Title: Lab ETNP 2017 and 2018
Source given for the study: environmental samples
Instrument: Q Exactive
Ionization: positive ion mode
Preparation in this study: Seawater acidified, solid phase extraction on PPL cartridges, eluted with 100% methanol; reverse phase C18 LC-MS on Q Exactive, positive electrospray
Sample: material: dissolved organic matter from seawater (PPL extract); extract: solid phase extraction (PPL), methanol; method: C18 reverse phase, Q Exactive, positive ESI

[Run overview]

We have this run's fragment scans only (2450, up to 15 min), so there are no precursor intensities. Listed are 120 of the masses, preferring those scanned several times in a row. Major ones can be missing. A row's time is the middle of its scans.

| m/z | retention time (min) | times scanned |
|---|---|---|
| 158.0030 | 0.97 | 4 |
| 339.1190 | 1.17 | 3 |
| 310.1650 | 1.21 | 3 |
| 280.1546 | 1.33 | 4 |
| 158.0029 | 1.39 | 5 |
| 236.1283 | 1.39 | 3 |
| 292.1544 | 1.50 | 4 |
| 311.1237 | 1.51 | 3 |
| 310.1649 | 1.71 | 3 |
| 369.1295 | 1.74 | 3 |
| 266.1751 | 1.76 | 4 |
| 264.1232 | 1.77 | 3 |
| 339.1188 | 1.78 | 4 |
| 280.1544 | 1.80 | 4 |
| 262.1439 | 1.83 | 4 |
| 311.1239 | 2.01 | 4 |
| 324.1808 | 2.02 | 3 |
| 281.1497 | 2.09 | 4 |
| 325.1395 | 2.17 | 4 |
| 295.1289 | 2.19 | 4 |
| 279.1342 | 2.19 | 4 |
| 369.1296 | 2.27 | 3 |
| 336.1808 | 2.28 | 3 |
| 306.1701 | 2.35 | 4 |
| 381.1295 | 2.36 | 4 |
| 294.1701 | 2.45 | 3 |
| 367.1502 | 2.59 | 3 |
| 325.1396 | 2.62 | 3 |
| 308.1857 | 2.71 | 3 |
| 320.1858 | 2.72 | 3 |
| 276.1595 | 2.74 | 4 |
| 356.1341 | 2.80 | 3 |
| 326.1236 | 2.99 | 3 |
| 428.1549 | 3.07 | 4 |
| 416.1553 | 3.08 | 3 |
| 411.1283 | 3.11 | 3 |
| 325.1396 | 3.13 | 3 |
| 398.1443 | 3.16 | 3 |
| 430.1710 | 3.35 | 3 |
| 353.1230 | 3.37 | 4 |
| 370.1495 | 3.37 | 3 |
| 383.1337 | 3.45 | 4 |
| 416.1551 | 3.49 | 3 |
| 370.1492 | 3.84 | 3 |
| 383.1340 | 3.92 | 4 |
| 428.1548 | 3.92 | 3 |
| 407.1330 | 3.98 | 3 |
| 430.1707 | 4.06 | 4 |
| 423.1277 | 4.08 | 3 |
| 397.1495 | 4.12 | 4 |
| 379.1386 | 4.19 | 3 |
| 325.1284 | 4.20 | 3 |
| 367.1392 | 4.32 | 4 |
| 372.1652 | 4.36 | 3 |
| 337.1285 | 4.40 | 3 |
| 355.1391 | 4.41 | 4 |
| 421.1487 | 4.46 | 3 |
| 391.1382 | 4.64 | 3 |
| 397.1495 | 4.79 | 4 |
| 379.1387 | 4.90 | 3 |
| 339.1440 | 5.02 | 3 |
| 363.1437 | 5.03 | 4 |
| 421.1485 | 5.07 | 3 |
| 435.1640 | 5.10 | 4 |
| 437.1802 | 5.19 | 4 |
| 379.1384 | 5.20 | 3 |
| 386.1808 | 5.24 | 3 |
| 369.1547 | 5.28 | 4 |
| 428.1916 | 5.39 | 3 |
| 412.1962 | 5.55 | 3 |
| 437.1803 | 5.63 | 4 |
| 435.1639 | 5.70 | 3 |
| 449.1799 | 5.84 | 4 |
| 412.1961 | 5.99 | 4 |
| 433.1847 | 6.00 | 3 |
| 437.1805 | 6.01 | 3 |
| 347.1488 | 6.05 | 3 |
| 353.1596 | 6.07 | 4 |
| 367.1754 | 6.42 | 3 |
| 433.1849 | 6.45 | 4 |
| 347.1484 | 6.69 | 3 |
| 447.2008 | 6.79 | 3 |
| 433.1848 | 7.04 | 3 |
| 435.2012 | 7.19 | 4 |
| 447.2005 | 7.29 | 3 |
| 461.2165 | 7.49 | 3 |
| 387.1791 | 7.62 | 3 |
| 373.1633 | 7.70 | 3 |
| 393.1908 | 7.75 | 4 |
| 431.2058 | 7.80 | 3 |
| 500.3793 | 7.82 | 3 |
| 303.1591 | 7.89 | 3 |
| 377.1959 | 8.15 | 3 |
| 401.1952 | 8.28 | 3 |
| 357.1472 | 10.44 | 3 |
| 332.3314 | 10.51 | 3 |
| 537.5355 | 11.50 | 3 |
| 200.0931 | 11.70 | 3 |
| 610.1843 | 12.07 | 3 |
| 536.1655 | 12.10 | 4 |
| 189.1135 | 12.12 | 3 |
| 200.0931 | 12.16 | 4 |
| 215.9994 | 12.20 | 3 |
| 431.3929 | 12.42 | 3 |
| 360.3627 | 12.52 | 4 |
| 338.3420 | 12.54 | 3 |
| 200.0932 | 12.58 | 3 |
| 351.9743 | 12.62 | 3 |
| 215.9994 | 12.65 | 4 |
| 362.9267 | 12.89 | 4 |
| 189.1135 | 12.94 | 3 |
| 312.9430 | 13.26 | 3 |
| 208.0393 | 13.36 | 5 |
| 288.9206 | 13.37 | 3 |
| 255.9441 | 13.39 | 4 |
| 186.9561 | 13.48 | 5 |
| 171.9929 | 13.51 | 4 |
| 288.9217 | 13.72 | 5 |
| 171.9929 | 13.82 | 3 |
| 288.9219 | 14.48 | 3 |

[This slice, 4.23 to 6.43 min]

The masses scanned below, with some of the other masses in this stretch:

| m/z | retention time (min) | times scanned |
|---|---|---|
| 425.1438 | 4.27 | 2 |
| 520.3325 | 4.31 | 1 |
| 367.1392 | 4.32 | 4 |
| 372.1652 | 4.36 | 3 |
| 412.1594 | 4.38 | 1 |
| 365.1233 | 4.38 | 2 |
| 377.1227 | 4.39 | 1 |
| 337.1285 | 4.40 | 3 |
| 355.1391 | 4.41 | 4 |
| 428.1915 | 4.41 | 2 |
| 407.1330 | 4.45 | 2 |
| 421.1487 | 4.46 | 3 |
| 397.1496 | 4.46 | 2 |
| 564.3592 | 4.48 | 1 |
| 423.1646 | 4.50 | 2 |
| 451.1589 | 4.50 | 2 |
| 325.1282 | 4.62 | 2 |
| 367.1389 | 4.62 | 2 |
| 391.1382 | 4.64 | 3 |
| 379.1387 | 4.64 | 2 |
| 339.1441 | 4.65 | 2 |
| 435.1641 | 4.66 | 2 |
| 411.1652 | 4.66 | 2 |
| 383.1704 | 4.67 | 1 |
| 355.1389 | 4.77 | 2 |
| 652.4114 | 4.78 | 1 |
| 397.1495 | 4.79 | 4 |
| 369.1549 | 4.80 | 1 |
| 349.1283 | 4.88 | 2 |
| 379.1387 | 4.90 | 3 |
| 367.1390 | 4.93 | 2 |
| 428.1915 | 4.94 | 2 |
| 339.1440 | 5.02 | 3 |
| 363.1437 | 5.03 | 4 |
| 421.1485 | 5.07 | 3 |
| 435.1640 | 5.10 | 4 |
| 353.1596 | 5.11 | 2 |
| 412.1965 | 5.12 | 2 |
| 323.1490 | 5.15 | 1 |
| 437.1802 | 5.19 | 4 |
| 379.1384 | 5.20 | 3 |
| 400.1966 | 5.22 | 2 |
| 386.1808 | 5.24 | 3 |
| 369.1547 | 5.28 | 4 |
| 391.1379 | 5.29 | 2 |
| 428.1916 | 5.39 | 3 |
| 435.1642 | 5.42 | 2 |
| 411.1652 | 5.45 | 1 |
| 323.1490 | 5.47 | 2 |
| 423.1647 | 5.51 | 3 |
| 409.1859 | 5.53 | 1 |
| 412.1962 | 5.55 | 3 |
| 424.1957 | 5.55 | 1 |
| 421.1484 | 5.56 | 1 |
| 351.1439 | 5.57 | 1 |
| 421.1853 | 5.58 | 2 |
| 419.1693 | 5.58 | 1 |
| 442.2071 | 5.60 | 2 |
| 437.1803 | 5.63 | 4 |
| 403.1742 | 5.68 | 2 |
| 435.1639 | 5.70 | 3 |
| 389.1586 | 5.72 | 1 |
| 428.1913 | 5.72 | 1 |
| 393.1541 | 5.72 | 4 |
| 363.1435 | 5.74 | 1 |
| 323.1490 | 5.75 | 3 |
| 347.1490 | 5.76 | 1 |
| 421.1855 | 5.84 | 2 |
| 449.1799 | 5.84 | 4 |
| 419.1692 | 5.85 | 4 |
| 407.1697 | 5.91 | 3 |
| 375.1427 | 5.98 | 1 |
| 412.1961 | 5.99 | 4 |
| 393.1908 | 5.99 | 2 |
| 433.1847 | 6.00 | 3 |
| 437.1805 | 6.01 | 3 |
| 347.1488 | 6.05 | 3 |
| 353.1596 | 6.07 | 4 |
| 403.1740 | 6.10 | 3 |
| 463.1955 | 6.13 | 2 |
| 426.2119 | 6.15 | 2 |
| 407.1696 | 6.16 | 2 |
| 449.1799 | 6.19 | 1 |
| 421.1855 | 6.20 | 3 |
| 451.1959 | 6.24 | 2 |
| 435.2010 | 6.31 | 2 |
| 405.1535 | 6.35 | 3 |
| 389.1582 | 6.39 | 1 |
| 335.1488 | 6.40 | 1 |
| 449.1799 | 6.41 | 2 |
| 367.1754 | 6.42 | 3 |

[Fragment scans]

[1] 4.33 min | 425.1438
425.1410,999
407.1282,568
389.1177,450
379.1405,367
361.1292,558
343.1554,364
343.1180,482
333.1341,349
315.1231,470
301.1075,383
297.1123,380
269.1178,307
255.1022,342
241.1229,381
Probably not a sample metabolite as such: calcium adduct ion, CaC14H29N2O10+.

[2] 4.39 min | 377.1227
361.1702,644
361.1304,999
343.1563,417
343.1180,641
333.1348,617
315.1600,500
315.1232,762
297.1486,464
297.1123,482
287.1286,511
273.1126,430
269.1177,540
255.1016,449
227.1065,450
Composition C19H21O8+; not identified further. Another ion of the same compound would help confirm this.
Assigned peaks:
333.1348 C18H21O6+ loss of CO2
315.1232 C18H19O5+ loss of CH2O3
297.1123 C18H17O4+ loss of CH4O4
287.1286 C17H19O4+ loss of C2H2O4
273.1126 C16H17O4+
269.1177 C17H17O3+
255.1016 C16H15O3+
227.1065 C15H15O2+

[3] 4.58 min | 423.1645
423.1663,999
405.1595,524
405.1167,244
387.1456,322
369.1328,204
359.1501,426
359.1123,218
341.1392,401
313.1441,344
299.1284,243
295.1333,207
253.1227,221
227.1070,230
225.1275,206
Likely formula C21H26O9 ([M+H]+, ion C21H27O9+). Class: Prenol lipids.
Assigned peaks:
423.1663 C21H27O9+ precursor
369.1328 C21H21O6+ loss of 3 H2O
359.1501 C20H23O6+ loss of CH2O2 + H2O
359.1123 C19H19O7+
341.1392 C20H21O5+
313.1441 C19H21O4+
299.1284 C18H19O4+
295.1333 C19H19O3+
253.1227 C17H17O2+
227.1070 C15H15O2+
225.1275 C16H17O+

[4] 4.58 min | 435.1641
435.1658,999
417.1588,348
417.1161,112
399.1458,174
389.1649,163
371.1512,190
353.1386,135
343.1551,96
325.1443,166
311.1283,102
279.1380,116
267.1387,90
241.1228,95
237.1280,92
Likely formula C22H26O9 ([M+H]+, ion C22H27O9+).
Assigned peaks:
435.1658 C22H27O9+ precursor
353.1386 C21H21O5+
343.1551 C20H23O5+ loss of C2H4O4
325.1443 C20H21O4+
311.1283 C19H19O4+
279.1380 C19H19O2+
267.1387 C18H19O2+
241.1228 C16H17O2+
237.1280 C17H17O+

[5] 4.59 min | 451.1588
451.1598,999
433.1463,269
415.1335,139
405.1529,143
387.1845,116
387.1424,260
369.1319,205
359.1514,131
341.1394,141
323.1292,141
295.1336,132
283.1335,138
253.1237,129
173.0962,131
Ion formula probably C22H27O10+.
Assigned peaks:
451.1598 C22H27O10+ precursor
341.1394 C20H21O5+
323.1292 C20H19O4+
295.1336 C19H19O3+
283.1335 C18H19O3+
173.0962 C12H13O+

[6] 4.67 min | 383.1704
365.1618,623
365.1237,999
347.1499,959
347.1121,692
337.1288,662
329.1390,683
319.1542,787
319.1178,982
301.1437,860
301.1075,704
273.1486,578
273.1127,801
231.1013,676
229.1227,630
Likely formula C19H26O8 ([M+H]+, ion C19H27O8+).
Assigned peaks:
347.1499 C19H23O6+ loss of 2 H2O
337.1288 C17H21O7+ loss of C2H6O
329.1390 C19H21O5+ loss of 3 H2O
319.1542 C18H23O5+ loss of CH2O2 + H2O
319.1178 C17H19O6+
301.1437 C18H21O4+
301.1075 C17H17O5+
273.1486 C17H21O3+
273.1127 C16H17O4+
231.1013 C14H15O3+
229.1227 C15H17O2+

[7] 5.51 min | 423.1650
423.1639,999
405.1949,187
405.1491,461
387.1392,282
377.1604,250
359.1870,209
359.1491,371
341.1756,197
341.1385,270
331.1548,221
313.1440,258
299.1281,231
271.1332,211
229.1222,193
Likely formula C21H26O9 ([M+H]+, ion C21H27O9+).
Assigned peaks:
423.1639 C21H27O9+ precursor
377.1604 C20H25O7+ loss of CH2O2
359.1491 C20H23O6+ loss of CH2O2 + H2O
341.1385 C20H21O5+
331.1548 C19H23O5+ loss of C2H4O4
313.1440 C19H21O4+
299.1281 C18H19O4+
271.1332 C17H19O3+
229.1222 C15H17O2+

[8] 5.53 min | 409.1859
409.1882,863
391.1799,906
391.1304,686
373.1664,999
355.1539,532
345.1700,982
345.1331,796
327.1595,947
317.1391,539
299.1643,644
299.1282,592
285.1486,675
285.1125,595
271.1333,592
Likely formula C21H28O8 ([M+H]+, ion C21H29O8+).
Assigned peaks:
409.1882 C21H29O8+ precursor
355.1539 C21H23O5+ loss of 3 H2O
345.1700 C20H25O5+ loss of CH2O2 + H2O
345.1331 C19H21O6+
327.1595 C20H23O4+
317.1391 C18H21O5+ loss of C3H8O3
299.1643 C19H23O3+
299.1282 C18H19O4+
285.1486 C18H21O3+
271.1333 C17H19O3+

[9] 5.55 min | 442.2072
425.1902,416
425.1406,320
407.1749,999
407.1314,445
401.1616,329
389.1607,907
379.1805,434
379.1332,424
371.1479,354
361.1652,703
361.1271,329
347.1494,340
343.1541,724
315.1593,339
Likely formula C21H28O9 ([M+NH4]+, ion C21H32NO9+).
Assigned peaks:
389.1607 C21H25O7+ loss of 2 H2O + NH3
371.1479 C21H23O6+
361.1652 C20H25O6+
347.1494 C19H23O6+
343.1541 C20H23O5+
315.1593 C19H23O4+

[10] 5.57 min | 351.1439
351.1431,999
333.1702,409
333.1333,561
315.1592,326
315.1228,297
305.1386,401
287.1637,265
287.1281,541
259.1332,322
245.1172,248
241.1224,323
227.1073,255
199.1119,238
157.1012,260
Likely formula C18H22O7 ([M+H]+, ion C18H23O7+).
Assigned peaks:
351.1431 C18H23O7+ precursor
333.1333 C18H21O6+ loss of H2O
315.1228 C18H19O5+ loss of 2 H2O
305.1386 C17H21O5+ loss of CH2O2
287.1281 C17H19O4+ loss of CH2O2 + H2O
259.1332 C16H19O3+ loss of C2H4O4
245.1172 C15H17O3+
241.1224 C16H17O2+
227.1073 C15H15O2+
199.1119 C14H15O+
157.1012 C12H13+

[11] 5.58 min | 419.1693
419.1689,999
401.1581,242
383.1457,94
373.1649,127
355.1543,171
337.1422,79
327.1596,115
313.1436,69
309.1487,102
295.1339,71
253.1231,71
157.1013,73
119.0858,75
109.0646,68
Composition C22H27O8+; not identified further.
Assigned peaks:
419.1689 C22H27O8+ precursor
373.1649 C21H25O6+ loss of CH2O2
355.1543 C21H23O5+ loss of CH2O2 + H2O
327.1596 C20H23O4+ loss of C2H4O4
313.1436 C19H21O4+
309.1487 C20H21O3+
295.1339 C19H19O3+
253.1231 C17H17O2+
157.1013 C12H13+
119.0858 C9H11+
109.0646 C7H9O+

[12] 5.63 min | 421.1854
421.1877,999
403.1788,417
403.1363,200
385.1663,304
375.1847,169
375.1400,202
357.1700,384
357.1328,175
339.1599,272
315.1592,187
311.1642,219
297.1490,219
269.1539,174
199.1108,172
Likely formula C22H28O8 ([M+H]+, ion C22H29O8+).
Assigned peaks:
421.1877 C22H29O8+ precursor
385.1663 C22H25O6+ loss of 2 H2O
357.1700 C21H25O5+ loss of CH2O2 + H2O
357.1328 C20H21O6+
339.1599 C21H23O4+
315.1592 C19H23O4+
311.1642 C20H23O3+
297.1490 C19H21O3+
269.1539 C18H21O2+

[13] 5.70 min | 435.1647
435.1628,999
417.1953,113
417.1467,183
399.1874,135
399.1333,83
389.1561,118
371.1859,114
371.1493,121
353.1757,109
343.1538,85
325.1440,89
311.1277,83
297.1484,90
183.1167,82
Ion formula probably C22H27O9+.
Assigned peaks:
435.1628 C22H27O9+ precursor
371.1493 C21H23O6+ loss of CH2O2 + H2O
343.1538 C20H23O5+ loss of C2H4O4
325.1440 C20H21O4+
311.1277 C19H19O4+
297.1484 C19H21O3+
183.1167 C14H15+

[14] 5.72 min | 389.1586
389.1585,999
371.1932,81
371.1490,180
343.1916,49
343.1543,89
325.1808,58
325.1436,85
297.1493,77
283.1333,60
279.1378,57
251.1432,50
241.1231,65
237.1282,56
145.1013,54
Ion formula probably C21H25O7+. Another ion of the same compound would help confirm this.
Assigned peaks:
389.1585 C21H25O7+ precursor
371.1490 C21H23O6+ loss of H2O
343.1543 C20H23O5+ loss of CH2O2
325.1436 C20H21O4+ loss of CH2O2 + H2O
297.1493 C19H21O3+ loss of C2H4O4
283.1333 C18H19O3+
279.1378 C19H19O2+
251.1432 C18H19O+
241.1231 C16H17O2+
237.1282 C17H17O+
145.1013 C11H13+

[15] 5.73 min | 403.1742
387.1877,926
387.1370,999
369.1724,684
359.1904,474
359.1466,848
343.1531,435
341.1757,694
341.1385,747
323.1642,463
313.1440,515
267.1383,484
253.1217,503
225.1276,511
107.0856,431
Ion formula probably C22H27O7+. This scan alone may not settle the call.
Assigned peaks:
343.1531 C20H23O5+ loss of C2H4O2
341.1757 C21H25O4+ loss of CH2O3
341.1385 C20H21O5+ loss of C2H6O2
323.1642 C21H23O3+ loss of CH4O4
313.1440 C19H21O4+ loss of C3H6O3
267.1383 C18H19O2+
253.1217 C17H17O2+
225.1276 C16H17O+
107.0856 C8H11+

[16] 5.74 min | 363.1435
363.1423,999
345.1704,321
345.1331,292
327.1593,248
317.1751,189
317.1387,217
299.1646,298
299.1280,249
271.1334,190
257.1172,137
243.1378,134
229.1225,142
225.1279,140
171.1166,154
Likely formula C19H22O7 ([M+H]+, ion C19H23O7+).
Assigned peaks:
363.1423 C19H23O7+ precursor
345.1331 C19H21O6+ loss of H2O
317.1387 C18H21O5+ loss of CH2O2
299.1280 C18H19O4+ loss of CH2O2 + H2O
271.1334 C17H19O3+ loss of C2H4O4
257.1172 C16H17O3+
243.1378 C16H19O2+
229.1225 C15H17O2+
225.1279 C16H17O+
171.1166 C13H15+

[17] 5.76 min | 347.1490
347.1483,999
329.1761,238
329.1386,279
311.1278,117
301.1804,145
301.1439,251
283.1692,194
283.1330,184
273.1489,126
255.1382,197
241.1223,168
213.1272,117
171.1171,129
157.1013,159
Likely formula C19H22O6 ([M+H]+, ion C19H23O6+).
Assigned peaks:
347.1483 C19H23O6+ precursor
329.1386 C19H21O5+ loss of H2O
311.1278 C19H19O4+ loss of 2 H2O
301.1439 C18H21O4+ loss of CH2O2
283.1330 C18H19O3+ loss of CH2O2 + H2O
273.1489 C17H21O3+ loss of C2H2O3
255.1382 C17H19O2+ loss of C2H4O4
241.1223 C16H17O2+
213.1272 C15H17O+
171.1171 C13H15+
157.1013 C12H13+
Ranked candidates for C19H22O6 [M+H]+:
Gibberellic acid, C=C1CC23CC1(O)CCC2C12C=CC(O)C(C)(C(=O)O1)C2C3C(=O)O 0.09
Ponalactone A, CC(C)C1OC(=O)C=C2C1=CC1OC(=O)C3(C)C(O)C4OC4C2(C)C13 0.06
not listed 0.85

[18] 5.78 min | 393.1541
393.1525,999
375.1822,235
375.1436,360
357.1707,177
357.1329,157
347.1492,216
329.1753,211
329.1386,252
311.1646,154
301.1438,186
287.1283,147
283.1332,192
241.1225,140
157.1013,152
Likely formula C20H24O8 ([M+H]+, ion C20H25O8+).
Assigned peaks:
393.1525 C20H25O8+ precursor
375.1436 C20H23O7+ loss of H2O
357.1329 C20H21O6+ loss of 2 H2O
347.1492 C19H23O6+ loss of CH2O2
329.1386 C19H21O5+ loss of CH2O2 + H2O
301.1438 C18H21O4+ loss of C2H4O4
287.1283 C17H19O4+
283.1332 C18H19O3+
241.1225 C16H17O2+
157.1013 C12H13+

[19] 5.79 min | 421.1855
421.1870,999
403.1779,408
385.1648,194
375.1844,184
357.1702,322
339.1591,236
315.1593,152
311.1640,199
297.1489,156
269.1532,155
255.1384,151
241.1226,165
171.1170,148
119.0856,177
Likely formula C22H28O8 ([M+H]+, ion C22H29O8+).
Assigned peaks:
421.1870 C22H29O8+ precursor
385.1648 C22H25O6+ loss of 2 H2O
357.1702 C21H25O5+ loss of CH2O2 + H2O
339.1591 C21H23O4+
315.1593 C19H23O4+
311.1640 C20H23O3+
297.1489 C19H21O3+
269.1532 C18H21O2+
255.1384 C17H19O2+
241.1226 C16H17O2+
171.1170 C13H15+
119.0856 C9H11+

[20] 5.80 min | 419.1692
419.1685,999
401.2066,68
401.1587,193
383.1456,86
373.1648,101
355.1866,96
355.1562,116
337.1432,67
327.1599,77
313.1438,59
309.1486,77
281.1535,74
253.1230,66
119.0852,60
Reads as metal adduct ion.

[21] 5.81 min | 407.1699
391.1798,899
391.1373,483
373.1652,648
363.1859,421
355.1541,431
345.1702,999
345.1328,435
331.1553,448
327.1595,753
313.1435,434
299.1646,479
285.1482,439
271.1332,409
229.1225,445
Ion formula probably C21H27O8+.
Assigned peaks:
345.1702 C20H25O5+ loss of CH2O3
345.1328 C19H21O6+ loss of C2H6O2
331.1553 C19H23O5+ loss of C2H4O3
327.1595 C20H23O4+ loss of CH4O4
313.1435 C19H21O4+ loss of C2H6O4
299.1646 C19H23O3+
285.1482 C18H21O3+
271.1332 C17H19O3+
229.1225 C15H17O2+

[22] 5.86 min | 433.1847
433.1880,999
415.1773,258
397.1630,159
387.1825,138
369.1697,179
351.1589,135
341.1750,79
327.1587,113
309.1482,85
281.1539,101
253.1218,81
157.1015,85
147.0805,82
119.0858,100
Ion formula probably C23H29O8+.
Assigned peaks:
433.1880 C23H29O8+ precursor
369.1697 C22H25O5+ loss of CH2O2 + H2O
351.1589 C22H23O4+
341.1750 C21H25O4+ loss of C2H4O4
327.1587 C20H23O4+
309.1482 C20H21O3+
281.1539 C19H21O2+
253.1218 C17H17O2+
157.1015 C12H13+
147.0805 C10H11O+
119.0858 C9H11+

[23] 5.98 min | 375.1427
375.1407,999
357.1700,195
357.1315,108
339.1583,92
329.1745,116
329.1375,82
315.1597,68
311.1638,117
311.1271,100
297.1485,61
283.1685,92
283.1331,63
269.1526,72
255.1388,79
Neutral losses: H2O to 357.1315, CH2O2 to 329.1375, CH2O2 + H2O to 311.1271. Formula: undetermined. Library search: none.

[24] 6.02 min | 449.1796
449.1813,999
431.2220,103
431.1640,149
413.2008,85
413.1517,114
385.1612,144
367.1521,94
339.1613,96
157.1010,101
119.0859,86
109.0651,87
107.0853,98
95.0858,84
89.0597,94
Composition C23H29O9+; not identified further. This scan alone may not settle the call.
Assigned peaks:
449.1813 C23H29O9+ precursor
157.1010 C12H13+
119.0859 C9H11+
109.0651 C7H9O+
107.0853 C8H11+
95.0858 C7H11+
89.0597 C4H9O2+

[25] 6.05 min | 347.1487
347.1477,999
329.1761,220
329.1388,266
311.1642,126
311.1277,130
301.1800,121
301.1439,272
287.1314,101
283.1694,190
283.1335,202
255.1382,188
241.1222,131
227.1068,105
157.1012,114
Likely formula C19H22O6 ([M+H]+, ion C19H23O6+).
Assigned peaks:
347.1477 C19H23O6+ precursor
329.1388 C19H21O5+ loss of H2O
311.1277 C19H19O4+ loss of 2 H2O
301.1439 C18H21O4+ loss of CH2O2
283.1335 C18H19O3+ loss of CH2O2 + H2O
255.1382 C17H19O2+ loss of C2H4O4
241.1222 C16H17O2+
227.1068 C15H15O2+
157.1012 C12H13+
Ranked candidates for C19H22O6 [M+H]+:
Gibberellic acid, C=C1CC23CC1(O)CCC2C12C=CC(O)C(C)(C(=O)O1)C2C3C(=O)O 0.17
Ponalactone A, CC(C)C1OC(=O)C=C2C1=CC1OC(=O)C3(C)C(O)C4OC4C2(C)C13 0.06
not listed 0.77

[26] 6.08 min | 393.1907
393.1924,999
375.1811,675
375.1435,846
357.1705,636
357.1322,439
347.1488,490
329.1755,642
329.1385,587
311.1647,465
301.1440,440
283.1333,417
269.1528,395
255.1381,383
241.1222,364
Likely formula C21H28O7 ([M+H]+, ion C21H29O7+).
Assigned peaks:
393.1924 C21H29O7+ precursor
375.1811 C21H27O6+ loss of H2O
357.1705 C21H25O5+ loss of 2 H2O
347.1488 C19H23O6+ loss of C2H6O
329.1755 C20H25O4+ loss of CH2O2 + H2O
329.1385 C19H21O5+
311.1647 C20H23O3+
301.1440 C18H21O4+ loss of C3H8O3
283.1333 C18H19O3+
255.1381 C17H19O2+
241.1222 C16H17O2+

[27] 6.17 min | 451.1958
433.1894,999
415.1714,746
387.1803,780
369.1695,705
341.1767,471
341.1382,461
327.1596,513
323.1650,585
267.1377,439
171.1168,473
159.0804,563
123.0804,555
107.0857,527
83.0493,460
Likely formula C23H30O9 ([M+H]+, ion C23H31O9+).
Assigned peaks:
387.1803 C22H27O6+ loss of CH2O2 + H2O
369.1695 C22H25O5+
341.1382 C20H21O5+
327.1596 C20H23O4+
323.1650 C21H23O3+
267.1377 C18H19O2+
171.1168 C13H15+
159.0804 C11H11O+
123.0804 C8H11O+
107.0857 C8H11+
83.0493 C5H7O+

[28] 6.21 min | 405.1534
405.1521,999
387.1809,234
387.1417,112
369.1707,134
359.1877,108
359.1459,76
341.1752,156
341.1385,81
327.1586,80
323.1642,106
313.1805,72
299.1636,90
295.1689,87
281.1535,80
Probably not a sample metabolite as such: calcium adduct ion, CaC15H29N2O8+.

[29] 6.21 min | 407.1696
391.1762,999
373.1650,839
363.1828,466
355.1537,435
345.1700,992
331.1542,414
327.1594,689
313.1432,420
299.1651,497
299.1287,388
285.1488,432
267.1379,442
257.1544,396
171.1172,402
Ion formula probably C21H27O8+.
Assigned peaks:
345.1700 C20H25O5+ loss of CH2O3
331.1542 C19H23O5+ loss of C2H4O3
327.1594 C20H23O4+ loss of CH4O4
313.1432 C19H21O4+ loss of C2H6O4
299.1651 C19H23O3+
299.1287 C18H19O4+
285.1488 C18H21O3+
267.1379 C18H19O2+
257.1544 C17H21O2+
171.1172 C13H15+

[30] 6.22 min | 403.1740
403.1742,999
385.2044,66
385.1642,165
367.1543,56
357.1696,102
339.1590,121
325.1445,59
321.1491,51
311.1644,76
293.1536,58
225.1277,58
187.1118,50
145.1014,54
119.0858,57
Ion formula probably C22H27O7+. This scan alone may not settle the call.
Assigned peaks:
403.1742 C22H27O7+ precursor
385.1642 C22H25O6+ loss of H2O
367.1543 C22H23O5+ loss of 2 H2O
357.1696 C21H25O5+ loss of CH2O2
339.1590 C21H23O4+ loss of CH2O2 + H2O
325.1445 C20H21O4+ loss of C2H6O3
321.1491 C21H21O3+
311.1644 C20H23O3+ loss of C2H4O4
293.1536 C20H21O2+
225.1277 C16H17O+
187.1118 C13H15O+
145.1014 C11H13+
119.0858 C9H11+

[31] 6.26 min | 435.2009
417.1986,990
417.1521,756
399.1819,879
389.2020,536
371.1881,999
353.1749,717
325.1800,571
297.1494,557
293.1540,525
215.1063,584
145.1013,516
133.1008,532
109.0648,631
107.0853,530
Likely formula C23H30O8 ([M+H]+, ion C23H31O8+). This scan alone may not settle the call.
Assigned peaks:
399.1819 C23H27O6+ loss of 2 H2O
353.1749 C22H25O4+
325.1800 C21H25O3+
297.1494 C19H21O3+
293.1540 C20H21O2+
215.1063 C14H15O2+
145.1013 C11H13+
133.1008 C10H13+
109.0648 C7H9O+
107.0853 C8H11+

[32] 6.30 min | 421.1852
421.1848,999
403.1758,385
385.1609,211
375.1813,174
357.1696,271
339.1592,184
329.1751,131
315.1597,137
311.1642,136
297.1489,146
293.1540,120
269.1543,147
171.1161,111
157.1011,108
Likely formula C22H28O8 ([M+H]+, ion C22H29O8+).
Assigned peaks:
421.1848 C22H29O8+ precursor
403.1758 C22H27O7+ loss of H2O
375.1813 C21H27O6+ loss of CH2O2
357.1696 C21H25O5+ loss of CH2O2 + H2O
339.1592 C21H23O4+
329.1751 C20H25O4+ loss of C2H4O4
315.1597 C19H23O4+
311.1642 C20H23O3+
297.1489 C19H21O3+
293.1540 C20H21O2+
269.1543 C18H21O2+
171.1161 C13H15+
157.1011 C12H13+
Ranked candidates for C22H28O8 [M+H]+:
CC1CC12C(=O)C1=C(C(=O)C2O)C2(C)CCCC(C)(CC(=O)O)C2C(O)C1OC=O 0.10
not listed 0.90

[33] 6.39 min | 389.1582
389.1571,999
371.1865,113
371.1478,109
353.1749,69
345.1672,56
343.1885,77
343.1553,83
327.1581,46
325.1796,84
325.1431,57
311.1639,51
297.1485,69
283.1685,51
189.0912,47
Ion formula probably C19H26NaO7+.
Assigned peaks:
389.1571 C19H26NaO7+ precursor
371.1478 C19H24NaO6+ loss of H2O
345.1672 C18H26NaO5+ loss of CO2
327.1581 C18H24NaO4+ loss of CH2O3
297.1485 C19H21O3+
189.0912 C12H13O2+

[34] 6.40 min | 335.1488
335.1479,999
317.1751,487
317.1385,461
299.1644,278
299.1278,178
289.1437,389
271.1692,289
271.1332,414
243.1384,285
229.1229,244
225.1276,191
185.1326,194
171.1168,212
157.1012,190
Likely formula C18H22O6 ([M+H]+, ion C18H23O6+).
Assigned peaks:
335.1479 C18H23O6+ precursor
317.1385 C18H21O5+ loss of H2O
299.1278 C18H19O4+ loss of 2 H2O
289.1437 C17H21O4+ loss of CH2O2
271.1332 C17H19O3+ loss of CH2O2 + H2O
243.1384 C16H19O2+ loss of C2H4O4
229.1229 C15H17O2+
225.1276 C16H17O+
185.1326 C14H17+
171.1168 C13H15+
157.1012 C12H13+

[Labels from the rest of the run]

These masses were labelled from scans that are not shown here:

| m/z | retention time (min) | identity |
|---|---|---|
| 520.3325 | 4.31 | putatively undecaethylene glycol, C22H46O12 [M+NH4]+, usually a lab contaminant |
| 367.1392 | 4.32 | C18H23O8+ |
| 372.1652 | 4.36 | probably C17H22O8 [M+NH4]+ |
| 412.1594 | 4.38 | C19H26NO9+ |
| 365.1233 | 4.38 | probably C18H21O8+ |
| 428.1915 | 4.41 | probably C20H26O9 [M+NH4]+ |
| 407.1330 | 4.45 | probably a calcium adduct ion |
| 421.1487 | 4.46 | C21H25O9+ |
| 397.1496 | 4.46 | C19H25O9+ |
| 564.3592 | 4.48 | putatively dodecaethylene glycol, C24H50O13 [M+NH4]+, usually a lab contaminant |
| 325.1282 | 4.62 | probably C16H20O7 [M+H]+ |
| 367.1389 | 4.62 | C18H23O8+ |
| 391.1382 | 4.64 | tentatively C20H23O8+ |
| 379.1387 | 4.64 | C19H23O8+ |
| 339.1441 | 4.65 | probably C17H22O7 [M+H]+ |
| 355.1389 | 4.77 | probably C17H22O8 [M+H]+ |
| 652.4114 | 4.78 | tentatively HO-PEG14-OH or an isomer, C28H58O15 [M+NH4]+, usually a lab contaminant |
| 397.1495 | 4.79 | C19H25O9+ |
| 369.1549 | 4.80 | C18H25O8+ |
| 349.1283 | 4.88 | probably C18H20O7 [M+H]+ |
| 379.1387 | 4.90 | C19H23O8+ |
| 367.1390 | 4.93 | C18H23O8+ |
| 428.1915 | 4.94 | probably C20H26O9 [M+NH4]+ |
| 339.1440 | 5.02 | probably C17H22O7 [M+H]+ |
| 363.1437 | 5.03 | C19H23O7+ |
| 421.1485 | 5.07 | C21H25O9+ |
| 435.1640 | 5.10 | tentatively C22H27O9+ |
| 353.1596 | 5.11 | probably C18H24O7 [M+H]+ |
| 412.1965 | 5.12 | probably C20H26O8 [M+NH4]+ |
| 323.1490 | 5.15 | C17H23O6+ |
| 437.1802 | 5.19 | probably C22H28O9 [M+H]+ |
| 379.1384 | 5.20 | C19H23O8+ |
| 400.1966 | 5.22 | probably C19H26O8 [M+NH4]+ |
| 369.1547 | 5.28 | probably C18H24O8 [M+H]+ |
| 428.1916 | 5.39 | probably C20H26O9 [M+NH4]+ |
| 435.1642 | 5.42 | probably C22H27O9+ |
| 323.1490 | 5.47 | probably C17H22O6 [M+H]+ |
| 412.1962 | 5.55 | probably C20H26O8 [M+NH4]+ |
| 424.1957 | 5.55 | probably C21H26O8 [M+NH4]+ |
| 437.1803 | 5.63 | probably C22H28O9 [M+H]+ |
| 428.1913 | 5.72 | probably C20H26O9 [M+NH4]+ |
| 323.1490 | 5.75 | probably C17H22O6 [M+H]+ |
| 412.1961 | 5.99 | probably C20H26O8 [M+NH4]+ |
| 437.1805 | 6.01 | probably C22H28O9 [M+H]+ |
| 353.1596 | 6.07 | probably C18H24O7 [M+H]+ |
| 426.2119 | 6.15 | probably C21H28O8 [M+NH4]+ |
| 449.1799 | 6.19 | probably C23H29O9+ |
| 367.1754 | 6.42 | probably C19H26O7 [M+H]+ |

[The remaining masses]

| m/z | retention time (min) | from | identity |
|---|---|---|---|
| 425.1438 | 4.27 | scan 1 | probably a calcium adduct ion |
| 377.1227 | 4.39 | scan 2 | probably C19H21O8+ |
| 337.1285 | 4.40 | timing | probably [M+H-H2O]+ of the molecule that gives 372.1652 (C17H22O8) |
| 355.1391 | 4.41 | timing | probably [M+H]+ of the molecule that gives 372.1652 (C17H22O8) |
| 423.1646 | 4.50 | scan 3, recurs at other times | probably C21H26O9 [M+H]+ (perhaps background, or a peak's tail) |
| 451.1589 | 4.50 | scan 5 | tentatively C22H27O10+ |
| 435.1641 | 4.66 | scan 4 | probably C22H26O9 [M+H]+ |
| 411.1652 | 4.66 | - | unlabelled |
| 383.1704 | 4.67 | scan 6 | probably C19H26O8 [M+H]+ |
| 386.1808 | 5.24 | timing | probably [M+NH4]+ of the molecule that gives 369.1547 (C18H24O8) |
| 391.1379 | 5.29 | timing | probably [M+Na]+ of the molecule that gives 369.1547 (C18H24O8) |
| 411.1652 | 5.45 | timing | probably [M+H]+ of the molecule that gives 428.1916 (C20H26O9) |
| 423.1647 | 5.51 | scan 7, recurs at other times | probably C21H26O9 [M+H]+ (perhaps background, or a peak's tail) |
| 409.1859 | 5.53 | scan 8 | probably C21H28O8 [M+H]+ |
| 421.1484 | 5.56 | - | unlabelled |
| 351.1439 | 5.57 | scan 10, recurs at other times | probably C18H22O7 [M+H]+ (perhaps background, or a peak's tail) |
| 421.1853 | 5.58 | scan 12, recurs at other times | probably C22H28O8 [M+H]+ (perhaps background, or a peak's tail) |
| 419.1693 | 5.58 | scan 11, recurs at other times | C22H27O8+ (perhaps background, or a peak's tail) |
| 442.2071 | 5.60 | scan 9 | probably C21H28O9 [M+NH4]+ |
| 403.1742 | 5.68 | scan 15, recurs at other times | tentatively C22H27O7+ (perhaps background, or a peak's tail) |
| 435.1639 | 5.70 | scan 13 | tentatively C22H27O9+ |
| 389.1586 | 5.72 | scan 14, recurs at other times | tentatively C21H25O7+ (perhaps background, or a peak's tail) |
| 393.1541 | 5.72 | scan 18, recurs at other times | probably C20H24O8 [M+H]+ (perhaps background, or a peak's tail) |
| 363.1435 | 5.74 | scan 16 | probably C19H22O7 [M+H]+ |
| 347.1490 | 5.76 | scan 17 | probably C19H22O6 [M+H]+ |
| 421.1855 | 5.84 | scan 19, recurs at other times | probably C22H28O8 [M+H]+ (perhaps background, or a peak's tail) |
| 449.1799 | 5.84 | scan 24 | probably C23H29O9+ |
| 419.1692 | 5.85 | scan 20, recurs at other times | probably a metal adduct ion (perhaps background, or a peak's tail) |
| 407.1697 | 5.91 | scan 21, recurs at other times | tentatively C21H27O8+ (perhaps background, or a peak's tail) |
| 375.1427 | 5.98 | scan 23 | unlabelled |
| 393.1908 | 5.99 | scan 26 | probably C21H28O7 [M+H]+ |
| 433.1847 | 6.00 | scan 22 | tentatively C23H29O8+ |
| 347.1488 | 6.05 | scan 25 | probably C19H22O6 [M+H]+ |
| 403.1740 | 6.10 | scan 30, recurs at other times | tentatively C22H27O7+ (perhaps background, or a peak's tail) |
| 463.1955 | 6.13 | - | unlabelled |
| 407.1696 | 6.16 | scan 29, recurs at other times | tentatively C21H27O8+ (perhaps background, or a peak's tail) |
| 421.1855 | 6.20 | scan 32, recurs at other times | probably C22H28O8 [M+H]+ (perhaps background, or a peak's tail) |
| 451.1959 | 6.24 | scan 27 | probably C23H30O9 [M+H]+ |
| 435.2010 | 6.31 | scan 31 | probably C23H30O8 [M+H]+ |
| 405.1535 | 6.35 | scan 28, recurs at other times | probably a calcium adduct ion (perhaps background, or a peak's tail) |
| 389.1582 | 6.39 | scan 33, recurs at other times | tentatively C19H26NaO7+ (perhaps background, or a peak's tail) |
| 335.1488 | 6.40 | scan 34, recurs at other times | probably C18H22O6 [M+H]+ (perhaps background, or a peak's tail) |
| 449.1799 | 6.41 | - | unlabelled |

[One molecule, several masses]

- At 4.36 min, 3 masses probably come from one molecule, C17H22O8: 372.1652 [M+NH4]+, 355.1391 [M+H]+ and 337.1285 [M+H-H2O]+.
- At 5.28 min, 3 masses probably come from one molecule, C18H24O8: 369.1547 [M+H]+, 391.1379 [M+Na]+ and 386.1808 [M+NH4]+.
- At 5.39 min, 2 masses probably come from one molecule, C20H26O9: 428.1916 [M+NH4]+ and 411.1652 [M+H]+.